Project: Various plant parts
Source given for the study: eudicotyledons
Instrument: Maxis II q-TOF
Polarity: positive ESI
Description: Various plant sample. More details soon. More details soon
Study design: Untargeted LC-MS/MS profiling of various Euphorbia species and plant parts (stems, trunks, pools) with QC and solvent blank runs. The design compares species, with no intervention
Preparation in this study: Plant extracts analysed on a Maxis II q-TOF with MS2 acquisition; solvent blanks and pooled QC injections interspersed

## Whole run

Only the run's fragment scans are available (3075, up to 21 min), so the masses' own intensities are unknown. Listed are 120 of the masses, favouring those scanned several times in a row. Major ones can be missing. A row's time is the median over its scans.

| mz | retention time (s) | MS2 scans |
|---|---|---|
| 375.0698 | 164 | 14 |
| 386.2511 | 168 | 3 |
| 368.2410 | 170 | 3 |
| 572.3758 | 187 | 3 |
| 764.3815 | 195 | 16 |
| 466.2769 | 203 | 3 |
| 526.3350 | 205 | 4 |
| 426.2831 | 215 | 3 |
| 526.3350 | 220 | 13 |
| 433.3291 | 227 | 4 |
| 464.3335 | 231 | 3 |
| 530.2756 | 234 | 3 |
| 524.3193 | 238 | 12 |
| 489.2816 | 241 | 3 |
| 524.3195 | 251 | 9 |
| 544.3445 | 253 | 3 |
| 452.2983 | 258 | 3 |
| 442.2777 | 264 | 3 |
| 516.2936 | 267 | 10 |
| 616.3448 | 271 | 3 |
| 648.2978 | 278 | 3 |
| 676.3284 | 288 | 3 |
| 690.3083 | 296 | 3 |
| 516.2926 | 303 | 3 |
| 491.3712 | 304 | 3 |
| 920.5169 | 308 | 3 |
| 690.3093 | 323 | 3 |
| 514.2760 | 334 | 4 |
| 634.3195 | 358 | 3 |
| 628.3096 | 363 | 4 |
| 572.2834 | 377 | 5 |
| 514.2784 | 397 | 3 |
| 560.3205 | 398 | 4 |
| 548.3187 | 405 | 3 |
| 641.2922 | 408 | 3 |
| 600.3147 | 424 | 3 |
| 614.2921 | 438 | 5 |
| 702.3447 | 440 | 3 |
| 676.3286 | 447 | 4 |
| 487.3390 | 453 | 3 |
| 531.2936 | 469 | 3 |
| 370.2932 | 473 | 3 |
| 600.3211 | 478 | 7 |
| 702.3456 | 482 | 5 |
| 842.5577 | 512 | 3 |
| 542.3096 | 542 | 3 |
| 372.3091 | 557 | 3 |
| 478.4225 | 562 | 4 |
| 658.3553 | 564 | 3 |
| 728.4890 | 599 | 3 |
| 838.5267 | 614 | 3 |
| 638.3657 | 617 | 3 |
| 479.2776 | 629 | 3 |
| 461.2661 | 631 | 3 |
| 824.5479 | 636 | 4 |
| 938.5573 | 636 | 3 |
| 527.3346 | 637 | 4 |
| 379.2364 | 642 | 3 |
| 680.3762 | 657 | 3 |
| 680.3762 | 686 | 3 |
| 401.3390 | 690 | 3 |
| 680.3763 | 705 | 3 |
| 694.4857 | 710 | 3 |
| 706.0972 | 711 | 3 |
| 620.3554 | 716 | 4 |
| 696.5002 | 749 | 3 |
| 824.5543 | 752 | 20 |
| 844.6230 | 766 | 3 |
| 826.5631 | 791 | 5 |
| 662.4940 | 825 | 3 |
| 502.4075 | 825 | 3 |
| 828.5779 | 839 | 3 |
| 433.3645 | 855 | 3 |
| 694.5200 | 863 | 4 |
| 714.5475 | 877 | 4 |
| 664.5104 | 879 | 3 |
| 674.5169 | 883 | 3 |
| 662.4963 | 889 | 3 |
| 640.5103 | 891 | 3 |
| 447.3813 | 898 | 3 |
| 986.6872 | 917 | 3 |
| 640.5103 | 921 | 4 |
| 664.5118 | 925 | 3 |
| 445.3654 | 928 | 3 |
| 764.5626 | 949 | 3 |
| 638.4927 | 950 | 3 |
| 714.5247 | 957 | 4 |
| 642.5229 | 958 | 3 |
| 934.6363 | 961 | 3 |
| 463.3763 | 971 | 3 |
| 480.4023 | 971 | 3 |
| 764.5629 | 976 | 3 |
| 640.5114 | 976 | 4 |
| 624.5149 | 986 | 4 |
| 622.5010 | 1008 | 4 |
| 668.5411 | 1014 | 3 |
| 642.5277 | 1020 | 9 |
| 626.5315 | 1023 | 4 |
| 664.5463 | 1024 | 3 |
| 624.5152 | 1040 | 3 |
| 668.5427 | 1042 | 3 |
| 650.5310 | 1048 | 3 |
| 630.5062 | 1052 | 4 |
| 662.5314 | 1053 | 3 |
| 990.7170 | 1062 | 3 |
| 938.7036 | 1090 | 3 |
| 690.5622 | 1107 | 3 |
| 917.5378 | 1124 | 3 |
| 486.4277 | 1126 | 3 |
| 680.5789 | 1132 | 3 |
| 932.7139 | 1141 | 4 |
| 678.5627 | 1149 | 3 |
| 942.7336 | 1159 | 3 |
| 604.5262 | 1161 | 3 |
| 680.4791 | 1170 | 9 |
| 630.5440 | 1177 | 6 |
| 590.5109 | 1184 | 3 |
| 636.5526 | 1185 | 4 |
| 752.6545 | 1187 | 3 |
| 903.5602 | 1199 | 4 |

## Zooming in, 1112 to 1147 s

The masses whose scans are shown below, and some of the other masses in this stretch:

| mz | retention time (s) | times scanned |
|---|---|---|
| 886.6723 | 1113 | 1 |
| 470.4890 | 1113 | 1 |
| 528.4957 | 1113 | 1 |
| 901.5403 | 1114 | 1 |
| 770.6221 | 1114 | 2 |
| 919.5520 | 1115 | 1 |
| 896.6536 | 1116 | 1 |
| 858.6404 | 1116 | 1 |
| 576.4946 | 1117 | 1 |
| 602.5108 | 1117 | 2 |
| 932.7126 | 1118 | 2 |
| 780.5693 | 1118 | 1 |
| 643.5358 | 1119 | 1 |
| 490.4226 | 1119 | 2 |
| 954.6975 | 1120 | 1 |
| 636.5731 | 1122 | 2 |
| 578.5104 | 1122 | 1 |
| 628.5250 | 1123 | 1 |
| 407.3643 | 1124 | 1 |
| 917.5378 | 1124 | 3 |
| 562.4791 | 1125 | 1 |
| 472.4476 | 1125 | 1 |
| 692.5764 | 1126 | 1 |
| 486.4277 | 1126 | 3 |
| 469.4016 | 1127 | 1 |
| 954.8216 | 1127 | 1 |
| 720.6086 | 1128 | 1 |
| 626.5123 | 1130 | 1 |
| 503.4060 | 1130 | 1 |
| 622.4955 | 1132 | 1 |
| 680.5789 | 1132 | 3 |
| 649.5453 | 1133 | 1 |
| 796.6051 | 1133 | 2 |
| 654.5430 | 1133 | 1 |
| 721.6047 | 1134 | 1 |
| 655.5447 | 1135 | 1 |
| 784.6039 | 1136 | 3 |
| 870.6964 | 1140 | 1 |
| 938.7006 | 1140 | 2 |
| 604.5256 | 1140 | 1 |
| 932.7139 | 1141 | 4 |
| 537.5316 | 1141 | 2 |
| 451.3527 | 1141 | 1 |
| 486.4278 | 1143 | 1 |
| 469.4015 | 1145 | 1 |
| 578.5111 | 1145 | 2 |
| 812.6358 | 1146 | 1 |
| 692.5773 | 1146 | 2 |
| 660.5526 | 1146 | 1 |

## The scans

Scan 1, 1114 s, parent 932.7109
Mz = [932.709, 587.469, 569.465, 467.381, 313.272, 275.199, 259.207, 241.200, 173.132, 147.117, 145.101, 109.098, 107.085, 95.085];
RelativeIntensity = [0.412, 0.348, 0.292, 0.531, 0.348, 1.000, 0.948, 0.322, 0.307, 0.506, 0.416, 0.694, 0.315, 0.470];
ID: Small ions: 173.132 C13H17+, 107.085 C8H11+, 95.085 C7H11+. No formula scored well. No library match.

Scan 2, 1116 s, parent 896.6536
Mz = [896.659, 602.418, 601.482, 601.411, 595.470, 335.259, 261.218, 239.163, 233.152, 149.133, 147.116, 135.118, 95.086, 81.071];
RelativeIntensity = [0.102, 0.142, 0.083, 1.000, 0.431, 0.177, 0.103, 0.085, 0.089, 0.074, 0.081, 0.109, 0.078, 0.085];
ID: Small ions: 149.133 C11H17+, 95.086 C7H11+. No formula scored well. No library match.

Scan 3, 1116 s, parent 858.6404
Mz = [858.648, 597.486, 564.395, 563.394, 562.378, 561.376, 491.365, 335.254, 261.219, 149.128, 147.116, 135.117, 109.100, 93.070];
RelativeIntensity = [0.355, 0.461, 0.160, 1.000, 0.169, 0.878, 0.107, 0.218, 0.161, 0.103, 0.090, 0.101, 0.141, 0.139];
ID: Small ions: 93.070 C7H9+. No formula scored well. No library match.

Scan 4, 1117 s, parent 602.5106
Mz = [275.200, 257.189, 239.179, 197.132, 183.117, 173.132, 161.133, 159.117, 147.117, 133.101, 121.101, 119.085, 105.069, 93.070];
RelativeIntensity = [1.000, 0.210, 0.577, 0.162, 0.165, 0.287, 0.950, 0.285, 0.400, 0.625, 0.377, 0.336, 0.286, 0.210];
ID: [M+NH4]+ of C38H64O4; a weak lead is CCC=CCC=CCC=CCC=CCC=CCCCC(=O)OC(CCCCCCCCC)CCCCCCCC(=O)O or something close to it. Estimated probability 0.50. Likely class: Fatty Acyls.
Fragment ions: m/z 275.200 C18H27O2+ | m/z 257.189 C18H25O+ | m/z 239.179 C18H23+ | m/z 197.132 C15H17+ | m/z 183.117 C14H15+ | m/z 173.132 C13H17+ | m/z 119.085 C9H11+ | m/z 105.069 C8H9+ | m/z 93.070 C7H9+

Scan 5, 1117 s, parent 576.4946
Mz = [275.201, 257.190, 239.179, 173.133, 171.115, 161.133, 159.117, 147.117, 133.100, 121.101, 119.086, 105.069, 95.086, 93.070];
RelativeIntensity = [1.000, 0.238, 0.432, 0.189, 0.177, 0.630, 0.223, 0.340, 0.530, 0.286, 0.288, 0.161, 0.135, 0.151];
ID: Tentative composition C36H66NO4+. Estimated probability 0.57.
Fragment ions: m/z 275.201 C18H27O2+ | m/z 257.190 C18H25O+ | m/z 239.179 C18H23+ | m/z 173.133 C13H17+ | m/z 119.086 C9H11+ | m/z 105.069 C8H9+ | m/z 95.086 C7H11+ | m/z 93.070 C7H9+

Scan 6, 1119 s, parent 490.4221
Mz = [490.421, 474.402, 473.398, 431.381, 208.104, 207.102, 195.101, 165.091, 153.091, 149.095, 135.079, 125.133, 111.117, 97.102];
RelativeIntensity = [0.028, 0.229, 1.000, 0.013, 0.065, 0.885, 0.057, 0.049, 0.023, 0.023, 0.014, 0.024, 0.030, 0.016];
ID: [M+NH4]+ of C31H52O3; probably alpha-TOCHOPHERYL ACETATE, CC(=O)Oc1c(C)c(C)c2c(c1C)CCC(C)(CCCC(C)CCCC(C)CCCC(C)C)O2 or a near isomer. Estimated probability 0.77.
Fragment ions: m/z 490.421 C31H56NO3+ precursor | m/z 473.398 C31H53O3+ loss of NH3 | m/z 207.102 C12H15O3+ | m/z 195.101 C11H15O3+ | m/z 165.091 C10H13O2+

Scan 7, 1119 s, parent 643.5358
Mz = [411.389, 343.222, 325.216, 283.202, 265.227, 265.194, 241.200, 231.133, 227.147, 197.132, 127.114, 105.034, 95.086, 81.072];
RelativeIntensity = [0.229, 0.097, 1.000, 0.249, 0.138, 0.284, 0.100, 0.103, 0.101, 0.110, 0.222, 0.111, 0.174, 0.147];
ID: Composition C40H71N2O4+; not identified further. This ion alone may not settle the call. Estimated probability 0.92.
Fragment ions: m/z 325.216 C22H29O2+ | m/z 283.202 C15H27N2O3+ | m/z 265.227 C16H29N2O+ | m/z 265.194 C20H25+ | m/z 231.133 C10H19N2O4+ | m/z 197.132 C15H17+ | m/z 105.034 C7H5O+ | m/z 95.086 C7H11+

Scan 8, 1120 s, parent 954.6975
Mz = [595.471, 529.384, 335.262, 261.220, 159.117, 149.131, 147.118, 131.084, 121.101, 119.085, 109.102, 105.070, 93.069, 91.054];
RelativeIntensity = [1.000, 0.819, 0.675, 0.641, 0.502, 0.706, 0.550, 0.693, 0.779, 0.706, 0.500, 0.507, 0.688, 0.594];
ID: Small ions: 149.131 C11H17+, 119.085 C9H11+, 109.102 C8H13+, 105.070 C8H9+, 93.069 C7H9+, 91.054 C7H7+. Possible markers: 91.054 (benzyl or tropylium). No formula scored well. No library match.

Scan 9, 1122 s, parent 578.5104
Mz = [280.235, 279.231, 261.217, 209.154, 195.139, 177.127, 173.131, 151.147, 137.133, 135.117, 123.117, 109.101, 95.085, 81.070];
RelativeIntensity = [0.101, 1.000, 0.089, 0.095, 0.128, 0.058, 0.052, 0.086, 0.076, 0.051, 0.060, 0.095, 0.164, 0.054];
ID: [M+NH4]+ of C36H64O4; a weak lead is FAHFA 18:1/18:2, CCCCCC=CCC=CC(CCCCCCC(=O)O)OC(=O)CCCCCCCC=CCCCCCCCC or something close to it. Estimated probability 0.66.
Fragment ions: m/z 279.231 C18H31O2+ | m/z 209.154 C13H21O2+ | m/z 177.127 C12H17O+ | m/z 173.131 C13H17+ | m/z 151.147 C11H19+ | m/z 137.133 C10H17+ | m/z 123.117 C9H15+ | m/z 109.101 C8H13+ | m/z 95.085 C7H11+ | m/z 81.070 C6H9+
Structure candidates for C36H64O4 [M+NH4]+, most likely first: CCCCCC=CCC=CCC=CCCCCC(=O)OC(CCCCCC)CCCCCCCCCCC(=O)O 0.06 | FAHFA 18:1/18:2, CCCCCC=CCC=CC(CCCCCCC(=O)O)OC(=O)CCCCCCCC=CCCCCCCCC 0.06 | not listed 0.88

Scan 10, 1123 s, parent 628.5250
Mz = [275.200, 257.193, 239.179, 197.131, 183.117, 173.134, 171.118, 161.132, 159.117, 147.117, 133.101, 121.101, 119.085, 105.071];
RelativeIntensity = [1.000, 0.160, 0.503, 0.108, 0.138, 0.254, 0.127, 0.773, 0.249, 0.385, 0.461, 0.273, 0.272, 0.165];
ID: Tentative composition C40H70NO4+. Estimated probability 0.54.
Fragment ions: m/z 275.200 C18H27O2+ | m/z 239.179 C18H23+ | m/z 197.131 C15H17+ | m/z 183.117 C14H15+ | m/z 119.085 C9H11+

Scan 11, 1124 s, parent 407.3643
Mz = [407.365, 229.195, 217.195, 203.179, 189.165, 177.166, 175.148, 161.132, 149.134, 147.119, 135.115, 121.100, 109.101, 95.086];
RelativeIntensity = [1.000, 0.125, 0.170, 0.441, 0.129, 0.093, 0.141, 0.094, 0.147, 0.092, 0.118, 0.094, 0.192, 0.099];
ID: Ion C30H47+, likely [M+H-2H2O]+ of C30H50O2; structure open. This scan alone may not settle the call. Estimated probability 0.73.
Fragment ions: m/z 407.365 C30H47+ precursor | m/z 229.195 C17H25+ | m/z 217.195 C16H25+ | m/z 203.179 C15H23+ | m/z 175.148 C13H19+ | m/z 109.101 C8H13+ | m/z 95.086 C7H11+

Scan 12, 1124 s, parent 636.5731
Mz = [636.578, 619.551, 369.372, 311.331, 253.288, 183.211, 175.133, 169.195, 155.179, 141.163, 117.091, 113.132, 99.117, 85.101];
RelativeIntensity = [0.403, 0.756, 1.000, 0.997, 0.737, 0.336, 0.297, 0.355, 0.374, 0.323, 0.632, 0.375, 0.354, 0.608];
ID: Ion C36H78NO7+, likely [M+NH4]+ of C36H74O7; structure open. Estimated probability 0.83.
Fragment ions: m/z 636.578 C36H78NO7+ precursor | m/z 619.551 C36H75O7+ loss of NH3 | m/z 311.331 C21H43O+ | m/z 253.288 C18H37+ | m/z 183.211 C13H27+ | m/z 175.133 C9H19O3+ | m/z 169.195 C12H25+ | m/z 155.179 C11H23+ | m/z 141.163 C10H21+ | m/z 117.091 C6H13O2+ | m/z 113.132 C8H17+ | m/z 99.117 C7H15+ | m/z 85.101 C6H13+
Structure candidates for C36H74O7 [M+NH4]+, most likely first: CCCCCCCCCCCCCCCCCCOCC(C)OCC(C)OCC(C)OCC(C)OCC(C)OCC(C)O (in silico) 0.21 | not listed 0.79

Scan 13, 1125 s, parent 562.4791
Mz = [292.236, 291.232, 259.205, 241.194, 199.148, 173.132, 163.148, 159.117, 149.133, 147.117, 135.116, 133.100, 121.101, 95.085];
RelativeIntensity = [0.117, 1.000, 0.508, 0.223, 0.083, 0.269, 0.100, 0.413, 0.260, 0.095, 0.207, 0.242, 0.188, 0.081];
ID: [M+NH4]+ of C35H60O4; a weak lead is CCC=CCC=CCC=CCC=CCCCCC(=O)OC(CCCCCCCCC)CCCCCCC(=O)O or something close to it. Estimated probability 0.50.
Fragment ions: m/z 291.232 C19H31O2+ | m/z 259.205 C18H27O+ | m/z 241.194 C18H25+ | m/z 199.148 C15H19+ | m/z 173.132 C13H17+ | m/z 163.148 C12H19+ | m/z 149.133 C11H17+ | m/z 95.085 C7H11+

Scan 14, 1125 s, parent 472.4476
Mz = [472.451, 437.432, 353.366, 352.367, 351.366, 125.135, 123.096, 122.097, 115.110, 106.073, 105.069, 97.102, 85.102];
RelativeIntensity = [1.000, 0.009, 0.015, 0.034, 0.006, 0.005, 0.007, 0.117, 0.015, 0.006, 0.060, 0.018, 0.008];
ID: Ion C32H58NO+, likely [M+H]+ of C32H57NO; structure open. Estimated probability 0.94.
Fragment ions: m/z 472.451 C32H58NO+ precursor | m/z 122.097 C8H12N+ | m/z 105.069 C8H9+ | m/z 97.102 C7H13+
Structure candidates for C32H57NO [M+H]+, most likely first: N-(2-phenylethyl) tetracosanamide, CCCCCCCCCCCCCCCCCCCCCCCC(=O)NCCc1ccccc1 0.50 | not listed 0.50

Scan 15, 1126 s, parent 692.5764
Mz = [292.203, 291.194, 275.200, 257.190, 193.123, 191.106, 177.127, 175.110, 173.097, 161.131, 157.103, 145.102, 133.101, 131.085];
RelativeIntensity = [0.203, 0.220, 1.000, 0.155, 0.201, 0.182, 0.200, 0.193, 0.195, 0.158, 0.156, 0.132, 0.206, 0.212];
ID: Tentative composition C42H78NO6+. Estimated probability 0.74.
Fragment ions: m/z 292.203 C21H26N+ | m/z 291.194 C18H27O3+ | m/z 275.200 C18H27O2+ | m/z 257.190 C18H25O+ | m/z 191.106 C12H15O2+ | m/z 177.127 C12H17O+ | m/z 175.110 C12H15O+ | m/z 173.097 C12H13O+ | m/z 131.085 C10H11+

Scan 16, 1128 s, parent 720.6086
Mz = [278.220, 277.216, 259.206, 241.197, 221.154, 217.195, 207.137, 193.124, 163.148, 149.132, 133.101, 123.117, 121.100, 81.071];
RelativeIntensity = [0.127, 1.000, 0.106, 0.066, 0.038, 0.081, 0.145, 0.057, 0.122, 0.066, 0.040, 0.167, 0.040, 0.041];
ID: Tentative composition C44H82NO6+.
Fragment ions: m/z 277.216 C18H29O2+ | m/z 259.206 C18H27O+ | m/z 217.195 C16H25+ | m/z 207.137 C13H19O2+ | m/z 163.148 C12H19+ | m/z 149.132 C11H17+ | m/z 123.117 C9H15+ | m/z 81.071 C6H9+

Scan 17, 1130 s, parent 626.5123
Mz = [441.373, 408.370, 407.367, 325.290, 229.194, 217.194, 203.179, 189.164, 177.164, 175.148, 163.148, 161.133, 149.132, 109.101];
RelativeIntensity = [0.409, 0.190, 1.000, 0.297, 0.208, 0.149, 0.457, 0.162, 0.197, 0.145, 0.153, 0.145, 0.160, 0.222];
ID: Ion C40H68NO4+, likely [M+NH4]+ of C40H64O4; structure open. Estimated probability 0.90.
Fragment ions: m/z 441.373 C30H49O2+ | m/z 407.367 C30H47+ | m/z 325.290 C24H37+ | m/z 229.194 C17H25+ | m/z 217.194 C16H25+ | m/z 203.179 C15H23+ | m/z 189.164 C14H21+ | m/z 175.148 C13H19+ | m/z 163.148 C12H19+ | m/z 149.132 C11H17+ | m/z 109.101 C8H13+

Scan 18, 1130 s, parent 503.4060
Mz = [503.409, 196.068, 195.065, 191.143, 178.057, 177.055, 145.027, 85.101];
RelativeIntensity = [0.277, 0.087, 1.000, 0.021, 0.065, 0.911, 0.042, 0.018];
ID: Composition C32H55O4+; not identified further. Estimated probability 0.96.
Fragment ions: m/z 503.409 C32H55O4+ precursor | m/z 195.065 C10H11O4+ | m/z 177.055 C10H9O3+

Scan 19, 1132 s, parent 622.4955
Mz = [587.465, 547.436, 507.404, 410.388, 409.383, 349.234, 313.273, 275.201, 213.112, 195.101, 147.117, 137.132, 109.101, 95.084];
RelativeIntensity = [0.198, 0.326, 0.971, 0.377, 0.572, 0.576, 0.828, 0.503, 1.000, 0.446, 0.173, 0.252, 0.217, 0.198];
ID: Small ions: 137.132 C10H17+, 109.101 C8H13+. No formula scored well. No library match.

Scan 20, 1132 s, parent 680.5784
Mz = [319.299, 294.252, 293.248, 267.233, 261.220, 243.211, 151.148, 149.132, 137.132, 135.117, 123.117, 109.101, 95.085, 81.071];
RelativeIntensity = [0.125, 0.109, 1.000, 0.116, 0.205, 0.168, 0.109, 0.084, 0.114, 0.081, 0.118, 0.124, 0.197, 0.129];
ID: Ion C41H78NO6+, likely [M+NH4]+ of C41H74O6; structure open. Estimated probability 0.72.
Fragment ions: m/z 319.299 C22H39O+ | m/z 293.248 C19H33O2+ | m/z 267.233 C17H31O2+ | m/z 261.220 C18H29O+ | m/z 243.211 C18H27+ | m/z 151.148 C11H19+ | m/z 149.132 C11H17+ | m/z 137.132 C10H17+ | m/z 123.117 C9H15+ | m/z 109.101 C8H13+ | m/z 95.085 C7H11+

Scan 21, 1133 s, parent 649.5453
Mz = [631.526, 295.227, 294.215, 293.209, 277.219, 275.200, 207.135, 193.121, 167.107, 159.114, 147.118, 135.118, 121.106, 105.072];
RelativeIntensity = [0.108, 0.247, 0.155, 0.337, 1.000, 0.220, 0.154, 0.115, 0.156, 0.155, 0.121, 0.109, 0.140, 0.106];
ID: No formula scored well. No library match.

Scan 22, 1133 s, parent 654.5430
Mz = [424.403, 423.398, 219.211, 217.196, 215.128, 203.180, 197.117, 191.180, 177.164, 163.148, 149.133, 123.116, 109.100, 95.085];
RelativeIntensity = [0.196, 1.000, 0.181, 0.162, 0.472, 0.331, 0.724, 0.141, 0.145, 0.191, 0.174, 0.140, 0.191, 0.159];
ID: Ion C42H72NO4+, likely [M+NH4]+ of C42H68O4; structure open. Estimated probability 0.85.
Fragment ions: m/z 423.398 C31H51+ | m/z 219.211 C16H27+ | m/z 217.196 C16H25+ | m/z 215.128 C11H19O4+ | m/z 197.117 C11H17O3+ | m/z 191.180 C14H23+ | m/z 177.164 C13H21+ | m/z 163.148 C12H19+ | m/z 149.133 C11H17+ | m/z 123.116 C9H15+ | m/z 109.100 C8H13+ | m/z 95.085 C7H11+

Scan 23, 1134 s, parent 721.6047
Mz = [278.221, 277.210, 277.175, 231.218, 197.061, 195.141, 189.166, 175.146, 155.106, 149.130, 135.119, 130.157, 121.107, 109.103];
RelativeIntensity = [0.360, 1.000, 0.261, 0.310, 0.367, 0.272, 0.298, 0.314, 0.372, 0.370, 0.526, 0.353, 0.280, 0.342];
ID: Tentative composition C43H81N2O6+. This ion alone may not settle the call.

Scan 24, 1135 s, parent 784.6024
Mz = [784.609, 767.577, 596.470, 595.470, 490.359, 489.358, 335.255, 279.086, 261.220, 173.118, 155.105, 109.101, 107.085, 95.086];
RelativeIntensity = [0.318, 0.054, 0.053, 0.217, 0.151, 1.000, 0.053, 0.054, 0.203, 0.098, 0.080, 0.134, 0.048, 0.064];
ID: Tentative composition C48H82NO7+.
Fragment ions: m/z 784.609 C48H82NO7+ precursor | m/z 767.577 C48H79O7+ loss of NH3 | m/z 595.470 C39H63O4+ | m/z 489.358 C30H49O5+ | m/z 279.086 C14H15O6+ | m/z 261.220 C18H29O+ | m/z 109.101 C8H13+ | m/z 107.085 C8H11+ | m/z 95.086 C7H11+

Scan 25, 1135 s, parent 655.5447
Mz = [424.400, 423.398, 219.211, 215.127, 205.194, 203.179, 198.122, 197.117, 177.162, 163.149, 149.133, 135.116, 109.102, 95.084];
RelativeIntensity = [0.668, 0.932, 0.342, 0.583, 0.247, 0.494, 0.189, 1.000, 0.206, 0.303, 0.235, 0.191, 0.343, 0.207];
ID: Ion C42H72NO4+, likely [M+NH4]+ of C42H68O4; structure open. What was isolated is the M+1 isotope of that ion. Estimated probability 0.77.

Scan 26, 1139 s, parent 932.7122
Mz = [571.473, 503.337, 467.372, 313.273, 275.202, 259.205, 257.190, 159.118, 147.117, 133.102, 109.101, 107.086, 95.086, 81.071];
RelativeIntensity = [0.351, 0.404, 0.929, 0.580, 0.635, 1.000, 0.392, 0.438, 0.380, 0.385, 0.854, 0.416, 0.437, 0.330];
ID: Small ions: 109.101 C8H13+, 107.086 C8H11+, 95.086 C7H11+, 81.071 C6H9+. No formula scored well. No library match.

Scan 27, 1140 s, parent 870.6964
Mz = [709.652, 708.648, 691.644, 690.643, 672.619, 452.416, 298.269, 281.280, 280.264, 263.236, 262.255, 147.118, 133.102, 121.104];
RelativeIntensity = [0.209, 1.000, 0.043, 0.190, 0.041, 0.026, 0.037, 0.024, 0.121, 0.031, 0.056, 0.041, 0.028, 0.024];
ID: Ion C50H96NO10+, likely [M+H]+ of C50H95NO10; structure open. Estimated probability 0.75.
Fragment ions: m/z 708.648 C44H86NO5+ | m/z 280.264 C18H34NO+

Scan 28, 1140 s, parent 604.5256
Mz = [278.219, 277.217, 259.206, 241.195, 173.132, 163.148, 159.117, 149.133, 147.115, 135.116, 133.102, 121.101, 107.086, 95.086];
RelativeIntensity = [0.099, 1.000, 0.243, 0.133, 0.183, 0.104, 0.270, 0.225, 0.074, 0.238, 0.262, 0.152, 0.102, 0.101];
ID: [M+NH4]+ of C38H66O4; a weak lead is CCC=CCC=CCC=CCC=CCCCCC(=O)OC(CCCCCC)CCCCCCCCCCCCC(=O)O or something close to it. Estimated probability 0.51. Likely class: Fatty Acyls.
Fragment ions: m/z 277.217 C18H29O2+ | m/z 259.206 C18H27O+ | m/z 241.195 C18H25+ | m/z 173.132 C13H17+ | m/z 163.148 C12H19+ | m/z 149.133 C11H17+ | m/z 95.086 C7H11+

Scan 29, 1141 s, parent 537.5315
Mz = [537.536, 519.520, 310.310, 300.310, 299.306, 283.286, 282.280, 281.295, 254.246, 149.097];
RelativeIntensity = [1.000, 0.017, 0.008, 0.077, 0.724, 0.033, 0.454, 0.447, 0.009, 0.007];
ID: [M+H]+ of C34H68N2O2; a weak lead is N-[2-(hexadecanoylamino)ethyl]hexadecanamide, CCCCCCCCCCCCCCCC(=O)NCCNC(=O)CCCCCCCCCCCCCCC or something close to it. Estimated probability 0.67. Likely class: Fatty Acyls.
Fragment ions: m/z 537.536 C34H69N2O2+ precursor | m/z 299.306 C18H39N2O+ | m/z 282.280 C18H36NO+ | m/z 281.295 C18H37N2+

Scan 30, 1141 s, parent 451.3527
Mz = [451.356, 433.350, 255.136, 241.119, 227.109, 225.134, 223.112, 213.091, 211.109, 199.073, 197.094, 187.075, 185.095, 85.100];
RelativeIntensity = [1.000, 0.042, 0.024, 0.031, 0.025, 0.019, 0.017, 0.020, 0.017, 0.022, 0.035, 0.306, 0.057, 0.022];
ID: [M+H]+ of C31H46O2; a weak lead is Phylloquinone, CC(=CCC1=C(C)C(=O)c2ccccc2C1=O)CCCC(C)CCCC(C)CCCC(C)C or something close to it. Estimated probability 0.59.
Fragment ions: m/z 451.356 C31H47O2+ precursor | m/z 255.136 C17H19O2+ | m/z 223.112 C16H15O+ | m/z 213.091 C14H13O2+ | m/z 197.094 C14H13O+ | m/z 187.075 C12H11O2+ | m/z 185.095 C13H13O+ | m/z 85.100 C6H13+
Structure candidates, most likely first: Phylloquinone, CC(=CCC1=C(C)C(=O)c2ccccc2C1=O)CCCC(C)CCCC(C)CCCC(C)C as [M+H]+ 0.23 | Cc1c2c(c3ccccc3c1O)OC(C)(CCCC(C)CCCC(C)CCCC(C)C)C=C2 as [M+H]+ 0.12 | 2-Hydroxy-vitamin K, CC(=CCC1C(=O)c2ccccc2C(=O)C1(C)O)CCCC(C)CCCC(C)CCCC(C)C as [M+H-H2O]+ 0.04 | 3-hydroxy-2-methyl-3-phytyl-2,3-dihydro-1,4-naphthoquinone, CC(=CCC1(O)C(=O)c2ccccc2C(=O)C1C)CCCC(C)CCCC(C)CCCC(C)C as [M+H-H2O]+ 0.03 | not listed 0.58

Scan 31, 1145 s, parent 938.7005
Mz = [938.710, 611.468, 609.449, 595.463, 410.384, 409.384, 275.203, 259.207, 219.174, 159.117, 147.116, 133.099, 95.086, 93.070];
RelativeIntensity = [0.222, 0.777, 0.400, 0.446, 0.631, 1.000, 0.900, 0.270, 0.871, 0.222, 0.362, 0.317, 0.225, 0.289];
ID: Tentative composition C57H96NO9+. This scan alone may not settle the call. Estimated probability 0.90.
Fragment ions: m/z 938.710 C57H96NO9+ precursor | m/z 611.468 C39H63O5+ | m/z 609.449 C39H61O5+ | m/z 409.384 C30H49+ | m/z 219.174 C15H23O+ | m/z 95.086 C7H11+ | m/z 93.070 C7H9+

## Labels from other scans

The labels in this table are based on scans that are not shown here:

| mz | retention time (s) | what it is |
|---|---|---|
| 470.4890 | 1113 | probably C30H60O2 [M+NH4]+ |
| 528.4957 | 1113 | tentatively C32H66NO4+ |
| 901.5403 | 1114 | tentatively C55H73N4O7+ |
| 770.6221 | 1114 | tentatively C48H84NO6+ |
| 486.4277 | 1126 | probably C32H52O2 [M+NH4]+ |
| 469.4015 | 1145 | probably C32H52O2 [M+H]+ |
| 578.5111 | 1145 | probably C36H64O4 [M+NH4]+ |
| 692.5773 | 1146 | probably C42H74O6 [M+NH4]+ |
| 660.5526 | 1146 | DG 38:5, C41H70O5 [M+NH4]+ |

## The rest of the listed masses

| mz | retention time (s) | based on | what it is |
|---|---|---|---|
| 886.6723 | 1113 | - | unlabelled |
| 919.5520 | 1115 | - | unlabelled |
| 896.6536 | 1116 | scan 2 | unlabelled |
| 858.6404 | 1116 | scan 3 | unlabelled |
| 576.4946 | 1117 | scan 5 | tentatively C36H66NO4+ |
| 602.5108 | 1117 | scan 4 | tentatively CCC=CCC=CCC=CCC=CCC=CCCCC(=O)OC(CCCCCCCCC)CCCCCCCC(=O)O or an isomer, C38H64O4 [M+NH4]+ |
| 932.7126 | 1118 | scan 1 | unlabelled |
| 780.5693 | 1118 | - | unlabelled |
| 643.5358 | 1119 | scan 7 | probably C40H71N2O4+ |
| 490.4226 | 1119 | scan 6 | likely alpha-TOCHOPHERYL ACETATE or an isomer, C31H52O3 [M+NH4]+ |
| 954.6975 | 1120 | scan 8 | unlabelled |
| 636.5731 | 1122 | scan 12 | probably C36H74O7 [M+NH4]+ |
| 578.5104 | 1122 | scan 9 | tentatively FAHFA 18:1/18:2 or an isomer, C36H64O4 [M+NH4]+ |
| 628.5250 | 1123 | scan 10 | tentatively C40H70NO4+ |
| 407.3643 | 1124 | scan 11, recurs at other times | probably C30H50O2 [M+H-2H2O]+ (perhaps background, or a peak's tail) |
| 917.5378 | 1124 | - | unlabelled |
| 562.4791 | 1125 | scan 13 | tentatively CCC=CCC=CCC=CCC=CCCCCC(=O)OC(CCCCCCCCC)CCCCCCC(=O)O or an isomer, C35H60O4 [M+NH4]+ |
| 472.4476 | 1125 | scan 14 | probably C32H57NO [M+H]+ |
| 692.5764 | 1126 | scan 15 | tentatively C42H78NO6+ |
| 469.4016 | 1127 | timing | probably [M+H]+ of the molecule that gives 486.4277 (C32H52O2) |
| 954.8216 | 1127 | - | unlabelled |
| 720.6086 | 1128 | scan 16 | tentatively C44H82NO6+ |
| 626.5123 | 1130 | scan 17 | probably C40H64O4 [M+NH4]+ |
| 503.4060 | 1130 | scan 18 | C32H55O4+ |
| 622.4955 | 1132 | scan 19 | unlabelled |
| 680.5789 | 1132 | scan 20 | probably C41H74O6 [M+NH4]+ |
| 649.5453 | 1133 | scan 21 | unlabelled |
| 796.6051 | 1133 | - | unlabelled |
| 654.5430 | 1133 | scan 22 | probably C42H68O4 [M+NH4]+ |
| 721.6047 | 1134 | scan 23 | tentatively C43H81N2O6+ |
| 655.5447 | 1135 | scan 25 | perhaps an isotope peak of C42H72NO4+ |
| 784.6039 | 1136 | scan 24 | tentatively C48H82NO7+ |
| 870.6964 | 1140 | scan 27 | probably C50H95NO10 [M+H]+ |
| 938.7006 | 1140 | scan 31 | tentatively C57H96NO9+ |
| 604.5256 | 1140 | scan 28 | tentatively CCC=CCC=CCC=CCC=CCCCCC(=O)OC(CCCCCC)CCCCCCCCCCCCC(=O)O or an isomer, C38H66O4 [M+NH4]+ |
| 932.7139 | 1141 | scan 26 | unlabelled |
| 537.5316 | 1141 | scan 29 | tentatively N-[2-(hexadecanoylamino)ethyl]hexadecanamide or an isomer, C34H68N2O2 [M+H]+, usually a lab contaminant |
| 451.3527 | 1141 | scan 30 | tentatively Phylloquinone or an isomer, C31H46O2 [M+H]+ |
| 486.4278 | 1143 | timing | probably [M+NH4]+ of the molecule that gives 469.4015 (C32H52O2) |
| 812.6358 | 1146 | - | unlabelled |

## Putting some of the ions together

- At 1126 s, 2 masses probably come from one molecule, C32H52O2: 486.4277 [M+NH4]+ and 469.4016 [M+H]+.
- At 1145 s, 2 masses probably come from one molecule, C32H52O2: 469.4015 [M+H]+ and 486.4278 [M+NH4]+.